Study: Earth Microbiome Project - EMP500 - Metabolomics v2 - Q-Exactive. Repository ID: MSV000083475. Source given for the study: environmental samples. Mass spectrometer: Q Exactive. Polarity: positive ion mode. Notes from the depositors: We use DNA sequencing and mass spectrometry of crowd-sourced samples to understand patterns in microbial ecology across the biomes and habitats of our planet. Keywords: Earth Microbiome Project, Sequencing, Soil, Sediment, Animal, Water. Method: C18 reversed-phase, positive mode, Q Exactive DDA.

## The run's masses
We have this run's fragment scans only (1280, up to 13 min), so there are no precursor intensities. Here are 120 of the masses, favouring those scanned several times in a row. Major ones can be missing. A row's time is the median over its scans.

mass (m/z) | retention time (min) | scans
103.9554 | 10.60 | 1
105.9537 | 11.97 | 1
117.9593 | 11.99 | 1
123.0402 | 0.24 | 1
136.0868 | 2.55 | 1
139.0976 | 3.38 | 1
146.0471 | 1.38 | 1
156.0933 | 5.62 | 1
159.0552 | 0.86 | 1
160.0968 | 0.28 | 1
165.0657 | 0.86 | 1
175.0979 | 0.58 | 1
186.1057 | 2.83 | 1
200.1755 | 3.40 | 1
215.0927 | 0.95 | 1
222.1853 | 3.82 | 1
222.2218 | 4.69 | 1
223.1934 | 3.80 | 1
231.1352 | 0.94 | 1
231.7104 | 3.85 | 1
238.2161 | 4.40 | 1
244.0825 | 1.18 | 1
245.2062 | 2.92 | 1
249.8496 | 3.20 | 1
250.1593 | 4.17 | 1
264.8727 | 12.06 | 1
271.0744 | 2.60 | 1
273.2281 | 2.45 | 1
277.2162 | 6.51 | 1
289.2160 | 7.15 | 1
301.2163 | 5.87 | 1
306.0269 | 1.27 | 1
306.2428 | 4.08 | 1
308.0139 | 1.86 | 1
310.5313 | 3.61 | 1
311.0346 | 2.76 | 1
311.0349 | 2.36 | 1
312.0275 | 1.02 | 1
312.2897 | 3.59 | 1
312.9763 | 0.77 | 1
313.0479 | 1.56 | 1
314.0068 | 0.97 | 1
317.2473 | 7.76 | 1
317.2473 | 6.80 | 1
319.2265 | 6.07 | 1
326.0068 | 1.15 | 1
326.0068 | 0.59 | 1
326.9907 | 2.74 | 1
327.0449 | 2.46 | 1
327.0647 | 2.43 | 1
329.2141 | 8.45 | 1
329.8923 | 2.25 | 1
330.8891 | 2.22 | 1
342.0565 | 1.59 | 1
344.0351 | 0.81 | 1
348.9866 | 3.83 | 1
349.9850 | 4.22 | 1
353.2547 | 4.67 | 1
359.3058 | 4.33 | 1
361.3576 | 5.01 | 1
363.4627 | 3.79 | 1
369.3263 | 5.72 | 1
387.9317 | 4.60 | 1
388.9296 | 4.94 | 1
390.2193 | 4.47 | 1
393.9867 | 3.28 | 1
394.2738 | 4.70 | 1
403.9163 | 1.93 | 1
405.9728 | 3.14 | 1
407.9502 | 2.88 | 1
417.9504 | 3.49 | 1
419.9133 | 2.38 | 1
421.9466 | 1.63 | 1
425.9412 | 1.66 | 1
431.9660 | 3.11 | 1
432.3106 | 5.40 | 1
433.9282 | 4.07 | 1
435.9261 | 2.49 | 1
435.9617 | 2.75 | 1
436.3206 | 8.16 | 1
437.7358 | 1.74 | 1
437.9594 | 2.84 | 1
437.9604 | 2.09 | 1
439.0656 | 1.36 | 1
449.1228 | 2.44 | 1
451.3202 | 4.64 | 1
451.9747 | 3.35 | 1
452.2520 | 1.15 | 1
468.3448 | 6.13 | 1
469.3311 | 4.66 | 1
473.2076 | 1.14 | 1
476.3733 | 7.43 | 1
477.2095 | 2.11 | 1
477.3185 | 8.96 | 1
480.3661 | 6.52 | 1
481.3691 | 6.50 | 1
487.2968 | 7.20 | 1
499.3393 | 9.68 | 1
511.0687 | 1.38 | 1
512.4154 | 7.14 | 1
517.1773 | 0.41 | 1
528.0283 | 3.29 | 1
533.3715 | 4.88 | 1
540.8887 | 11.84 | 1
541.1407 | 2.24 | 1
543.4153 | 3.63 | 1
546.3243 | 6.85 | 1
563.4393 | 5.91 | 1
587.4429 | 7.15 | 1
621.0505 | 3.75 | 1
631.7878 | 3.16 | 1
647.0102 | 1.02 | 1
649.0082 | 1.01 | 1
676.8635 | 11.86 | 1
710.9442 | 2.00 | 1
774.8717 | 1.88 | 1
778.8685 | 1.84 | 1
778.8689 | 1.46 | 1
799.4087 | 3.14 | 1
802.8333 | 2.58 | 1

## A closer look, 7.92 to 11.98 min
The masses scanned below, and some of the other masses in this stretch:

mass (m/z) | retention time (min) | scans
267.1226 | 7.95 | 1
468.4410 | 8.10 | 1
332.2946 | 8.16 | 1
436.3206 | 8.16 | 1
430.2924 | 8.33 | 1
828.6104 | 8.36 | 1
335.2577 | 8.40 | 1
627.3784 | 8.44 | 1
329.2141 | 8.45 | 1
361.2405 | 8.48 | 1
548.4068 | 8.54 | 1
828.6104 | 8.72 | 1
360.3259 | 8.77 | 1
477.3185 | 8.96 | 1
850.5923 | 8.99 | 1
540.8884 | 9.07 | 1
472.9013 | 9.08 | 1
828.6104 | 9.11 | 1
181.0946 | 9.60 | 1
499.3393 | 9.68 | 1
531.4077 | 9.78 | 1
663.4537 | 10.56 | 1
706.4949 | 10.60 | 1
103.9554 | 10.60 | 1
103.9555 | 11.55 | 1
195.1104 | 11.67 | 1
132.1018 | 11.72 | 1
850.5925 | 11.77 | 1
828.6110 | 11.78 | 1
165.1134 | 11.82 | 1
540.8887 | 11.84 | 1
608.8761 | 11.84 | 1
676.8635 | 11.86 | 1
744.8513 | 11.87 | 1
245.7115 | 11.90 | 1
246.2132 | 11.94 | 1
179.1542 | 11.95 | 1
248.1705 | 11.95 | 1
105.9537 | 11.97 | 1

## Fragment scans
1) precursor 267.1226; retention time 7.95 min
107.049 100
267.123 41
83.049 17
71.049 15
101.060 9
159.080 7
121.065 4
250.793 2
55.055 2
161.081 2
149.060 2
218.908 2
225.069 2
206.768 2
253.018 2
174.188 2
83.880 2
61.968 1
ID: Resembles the [M+H-H2O]+ spectrum of Phomopsolid B (CC=C(C)C(=O)OC1C=CC(=O)OC1C=CC(O)C(C)O, m/z 279.1227); the precursor differs by -C. (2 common, 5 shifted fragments) Ion formula C14H19O5+. The scaffold is a hypothesis.
Assigned peaks: 55.055: C4H7+; 71.049: C4H7O+; 83.049: C5H7O+; 101.060: C5H9O2+; 107.049: C7H7O+; 121.065: C8H9O+; 149.060: C9H9O2+; 267.123: C14H19O5+ precursor

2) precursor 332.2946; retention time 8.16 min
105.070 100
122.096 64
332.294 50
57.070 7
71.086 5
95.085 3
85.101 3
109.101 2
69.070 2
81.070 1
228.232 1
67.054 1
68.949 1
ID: Ion C22H38NO+, likely [M+H]+ of C22H37NO; structure open. Likely class: Fatty Acyls.
Assigned peaks: 57.070: C4H9+; 71.086: C5H11+; 105.070: C8H9+; 122.096: C8H12N+; 332.294: C22H38NO+ precursor

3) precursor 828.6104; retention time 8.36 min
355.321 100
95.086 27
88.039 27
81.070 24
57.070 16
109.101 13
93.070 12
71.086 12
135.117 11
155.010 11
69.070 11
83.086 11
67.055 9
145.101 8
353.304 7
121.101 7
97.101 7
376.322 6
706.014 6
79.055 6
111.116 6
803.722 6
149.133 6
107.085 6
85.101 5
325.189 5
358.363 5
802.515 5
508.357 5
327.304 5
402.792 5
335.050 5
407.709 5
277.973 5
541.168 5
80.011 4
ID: Tentatively the lipid PS O-40:3 (C46H86NO9P, [M+H]+).
Assigned peaks: 57.070: C4H9+; 67.055: C5H7+; 69.070: C5H9+; 71.086: C5H11+; 79.055: C6H7+; 81.070: C6H9+; 83.086: C6H11+; 85.101: C6H13+; 88.039: C3H6NO2+; 93.070: C7H9+; 95.086: C7H11+; 97.101: C7H13+; 107.085: C8H11+; 109.101: C8H13+; 111.116: C8H15+; 121.101: C9H13+; 135.117: C10H15+; 145.101: C11H13+; 149.133: C11H17+; 155.010: C3H8O5P+; 327.304: C24H39+; 353.304: C22H41O3+; 355.321: C22H43O3+; 376.322: C24H42NO2+

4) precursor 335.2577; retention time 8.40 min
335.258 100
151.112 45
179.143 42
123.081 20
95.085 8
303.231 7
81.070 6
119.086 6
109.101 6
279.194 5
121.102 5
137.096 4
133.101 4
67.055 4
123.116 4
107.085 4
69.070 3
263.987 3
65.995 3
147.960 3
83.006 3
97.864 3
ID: The ion is C21H35O3+.
Assigned peaks: 67.055: C5H7+; 69.070: C5H9+; 81.070: C6H9+; 95.085: C7H11+; 107.085: C8H11+; 109.101: C8H13+; 119.086: C9H11+; 121.102: C9H13+; 123.081: C8H11O+; 123.116: C9H15+; 133.101: C10H13+; 137.096: C9H13O+; 151.112: C10H15O+; 179.143: C12H19O+; 303.231: C20H31O2+ (CH4O lost); 335.258: C21H35O3+ precursor

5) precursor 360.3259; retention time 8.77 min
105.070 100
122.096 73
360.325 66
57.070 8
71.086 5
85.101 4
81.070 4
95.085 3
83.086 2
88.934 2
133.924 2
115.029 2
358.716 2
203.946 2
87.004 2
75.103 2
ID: Ion C24H42NO+, likely [M+H]+ of C24H41NO; structure open. Likely class: Fatty Acyls.
Assigned peaks: 57.070: C4H9+; 71.086: C5H11+; 85.101: C6H13+; 105.070: C8H9+; 122.096: C8H12N+; 360.325: C24H42NO+ precursor

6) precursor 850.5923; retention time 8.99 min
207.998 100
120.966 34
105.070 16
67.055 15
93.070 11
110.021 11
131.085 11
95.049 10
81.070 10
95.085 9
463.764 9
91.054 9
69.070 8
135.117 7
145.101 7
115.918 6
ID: Fragments with one fitting formula: 145.101 C11H13+, 135.117 C10H15+, 131.085 C10H11+, 105.070 C8H9+, 95.085 C7H11+, 95.049 C6H7O+, 93.070 C7H9+, 91.054 C7H7+, 81.070 C6H9+, 69.070 C5H9+, 67.055 C5H7+. Formula: undetermined. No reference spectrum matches.

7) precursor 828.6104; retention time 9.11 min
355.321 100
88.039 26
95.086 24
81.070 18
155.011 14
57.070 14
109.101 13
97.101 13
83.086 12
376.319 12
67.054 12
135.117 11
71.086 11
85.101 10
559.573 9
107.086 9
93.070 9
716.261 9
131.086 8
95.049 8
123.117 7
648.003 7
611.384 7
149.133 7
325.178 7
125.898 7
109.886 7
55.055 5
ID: Tentatively the lipid PS O-40:3 (C46H86NO9P, [M+H]+).
Assigned peaks: 55.055: C4H7+; 57.070: C4H9+; 67.054: C5H7+; 71.086: C5H11+; 81.070: C6H9+; 83.086: C6H11+; 85.101: C6H13+; 88.039: C3H6NO2+; 93.070: C7H9+; 95.049: C6H7O+; 95.086: C7H11+; 97.101: C7H13+; 107.086: C8H11+; 109.101: C8H13+; 123.117: C9H15+; 131.086: C10H11+; 135.117: C10H15+; 149.133: C11H17+; 155.011: C3H8O5P+; 355.321: C22H43O3+

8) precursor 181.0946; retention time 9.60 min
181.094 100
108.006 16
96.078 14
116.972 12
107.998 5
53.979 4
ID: Ion C7H14N2NaO2+, likely [M+Na]+ of C7H14N2O2; structure open.
Assigned peaks: 96.078: C4H11NNa+ (C3H3NO2 lost); 108.006: C3H3NNaO2+ (C4H11N lost); 181.094: C7H14N2NaO2+ precursor
Candidates for C7H14N2O2 [M+Na]+, with the chance of each: 0.16 N-(diethylcarbamoyl)acetamide, CCN(CC)C(=O)NC(C)=O; 0.84 other

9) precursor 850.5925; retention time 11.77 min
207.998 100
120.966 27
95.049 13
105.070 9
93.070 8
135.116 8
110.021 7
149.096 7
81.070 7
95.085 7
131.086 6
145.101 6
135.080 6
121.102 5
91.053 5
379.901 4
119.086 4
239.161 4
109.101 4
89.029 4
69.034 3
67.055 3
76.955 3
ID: Fragments with one fitting formula: 149.096 C10H13O+, 145.101 C11H13+, 135.116 C10H15+, 135.080 C9H11O+, 131.086 C10H11+, 105.070 C8H9+, 95.085 C7H11+, 95.049 C6H7O+, 93.070 C7H9+, 81.070 C6H9+. Formula: undetermined. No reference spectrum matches.

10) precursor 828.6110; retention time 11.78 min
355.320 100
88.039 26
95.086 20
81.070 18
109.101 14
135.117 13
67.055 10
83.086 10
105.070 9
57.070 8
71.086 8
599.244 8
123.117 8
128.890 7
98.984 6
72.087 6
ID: Tentatively the lipid PS O-40:3 (C46H86NO9P, [M+H]+).
Assigned peaks: 57.070: C4H9+; 67.055: C5H7+; 71.086: C5H11+; 81.070: C6H9+; 83.086: C6H11+; 88.039: C3H6NO2+; 95.086: C7H11+; 98.984: H4O4P+; 105.070: C8H9+; 109.101: C8H13+; 123.117: C9H15+; 135.117: C10H15+; 355.320: C22H43O3+

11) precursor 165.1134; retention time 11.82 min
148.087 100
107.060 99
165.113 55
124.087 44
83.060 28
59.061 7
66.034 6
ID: The ion is C8H13N4+.
Assigned peaks: 59.061: C2H7N2+; 66.034: C4H4N+ (C4H9N3 lost); 83.060: C4H7N2+ (C4H6N2 lost); 107.060: C6H7N2+ (C2H6N2 lost); 124.087: C6H10N3+ (C2H3N lost); 148.087: C8H10N3+ (NH3 lost); 165.113: C8H13N4+ precursor

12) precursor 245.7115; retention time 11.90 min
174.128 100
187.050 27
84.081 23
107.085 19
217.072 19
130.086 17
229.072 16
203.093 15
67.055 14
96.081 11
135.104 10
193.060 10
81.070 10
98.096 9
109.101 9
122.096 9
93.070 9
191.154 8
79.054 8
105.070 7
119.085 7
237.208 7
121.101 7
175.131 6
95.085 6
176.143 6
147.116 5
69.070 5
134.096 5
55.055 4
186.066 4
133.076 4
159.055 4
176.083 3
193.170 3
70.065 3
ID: Formula: undetermined. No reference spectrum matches.

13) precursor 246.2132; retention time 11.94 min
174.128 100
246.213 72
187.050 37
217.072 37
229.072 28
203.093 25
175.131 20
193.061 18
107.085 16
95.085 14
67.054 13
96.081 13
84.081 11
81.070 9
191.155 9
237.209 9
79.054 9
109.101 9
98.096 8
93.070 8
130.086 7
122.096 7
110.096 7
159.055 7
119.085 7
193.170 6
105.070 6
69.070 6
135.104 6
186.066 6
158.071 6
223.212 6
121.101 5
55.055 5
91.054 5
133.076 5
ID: Formula: undetermined. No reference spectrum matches.

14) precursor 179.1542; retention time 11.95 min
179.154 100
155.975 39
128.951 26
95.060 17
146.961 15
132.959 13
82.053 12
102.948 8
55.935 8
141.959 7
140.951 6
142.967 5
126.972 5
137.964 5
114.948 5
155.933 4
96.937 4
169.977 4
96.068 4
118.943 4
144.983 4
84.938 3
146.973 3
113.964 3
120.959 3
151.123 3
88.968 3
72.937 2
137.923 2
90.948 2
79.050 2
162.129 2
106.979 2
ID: Ion formula probably C11H19N2+.

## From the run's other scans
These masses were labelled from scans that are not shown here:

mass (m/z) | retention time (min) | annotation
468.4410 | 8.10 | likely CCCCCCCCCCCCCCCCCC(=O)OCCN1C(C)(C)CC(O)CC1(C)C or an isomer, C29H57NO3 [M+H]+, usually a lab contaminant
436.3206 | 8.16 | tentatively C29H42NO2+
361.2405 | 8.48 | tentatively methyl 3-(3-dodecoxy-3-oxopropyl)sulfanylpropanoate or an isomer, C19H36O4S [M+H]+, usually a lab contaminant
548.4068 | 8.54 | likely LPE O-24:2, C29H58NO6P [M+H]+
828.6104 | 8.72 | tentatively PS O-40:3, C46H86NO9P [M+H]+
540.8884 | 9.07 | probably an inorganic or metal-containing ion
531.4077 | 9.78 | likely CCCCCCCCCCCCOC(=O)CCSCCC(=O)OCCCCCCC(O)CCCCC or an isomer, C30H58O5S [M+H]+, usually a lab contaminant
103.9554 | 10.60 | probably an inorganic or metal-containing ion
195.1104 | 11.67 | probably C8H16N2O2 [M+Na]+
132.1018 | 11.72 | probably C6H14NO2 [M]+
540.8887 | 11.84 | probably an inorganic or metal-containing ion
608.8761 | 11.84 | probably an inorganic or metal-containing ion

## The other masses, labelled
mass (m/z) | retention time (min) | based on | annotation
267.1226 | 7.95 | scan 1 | C14H19O5+
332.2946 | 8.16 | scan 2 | probably C22H37NO [M+H]+
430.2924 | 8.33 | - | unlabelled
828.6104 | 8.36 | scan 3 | tentatively PS O-40:3, C46H86NO9P [M+H]+
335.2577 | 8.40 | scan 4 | C21H35O3+
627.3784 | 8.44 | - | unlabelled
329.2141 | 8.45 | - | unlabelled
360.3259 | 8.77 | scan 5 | probably C24H41NO [M+H]+
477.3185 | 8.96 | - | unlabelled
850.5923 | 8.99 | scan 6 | unlabelled
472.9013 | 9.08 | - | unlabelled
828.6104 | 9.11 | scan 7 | tentatively PS O-40:3, C46H86NO9P [M+H]+
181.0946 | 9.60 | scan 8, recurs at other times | probably C7H14N2O2 [M+Na]+ (perhaps background, or a peak's tail)
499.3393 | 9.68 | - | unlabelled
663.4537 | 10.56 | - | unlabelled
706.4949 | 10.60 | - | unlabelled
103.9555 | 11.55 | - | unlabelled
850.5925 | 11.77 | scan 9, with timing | probably [M+Na]+ of the molecule that gives 828.6110 (tentatively PS O-40:3)
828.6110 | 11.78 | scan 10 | tentatively PS O-40:3, C46H86NO9P [M+H]+
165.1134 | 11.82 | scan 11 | C8H13N4+
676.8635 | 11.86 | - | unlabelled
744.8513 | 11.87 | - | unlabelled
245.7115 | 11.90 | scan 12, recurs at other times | unlabelled (perhaps background, or a peak's tail)
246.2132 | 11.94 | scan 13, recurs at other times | unlabelled (perhaps background, or a peak's tail)
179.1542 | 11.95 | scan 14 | tentatively C11H19N2+
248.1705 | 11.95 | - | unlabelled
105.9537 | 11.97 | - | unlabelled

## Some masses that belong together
- At 11.78 min, 2 masses probably come from one molecule, tentatively PS O-40:3 (C46H86NO9P): 828.6110 [M+H]+ and 850.5925 [M+Na]+.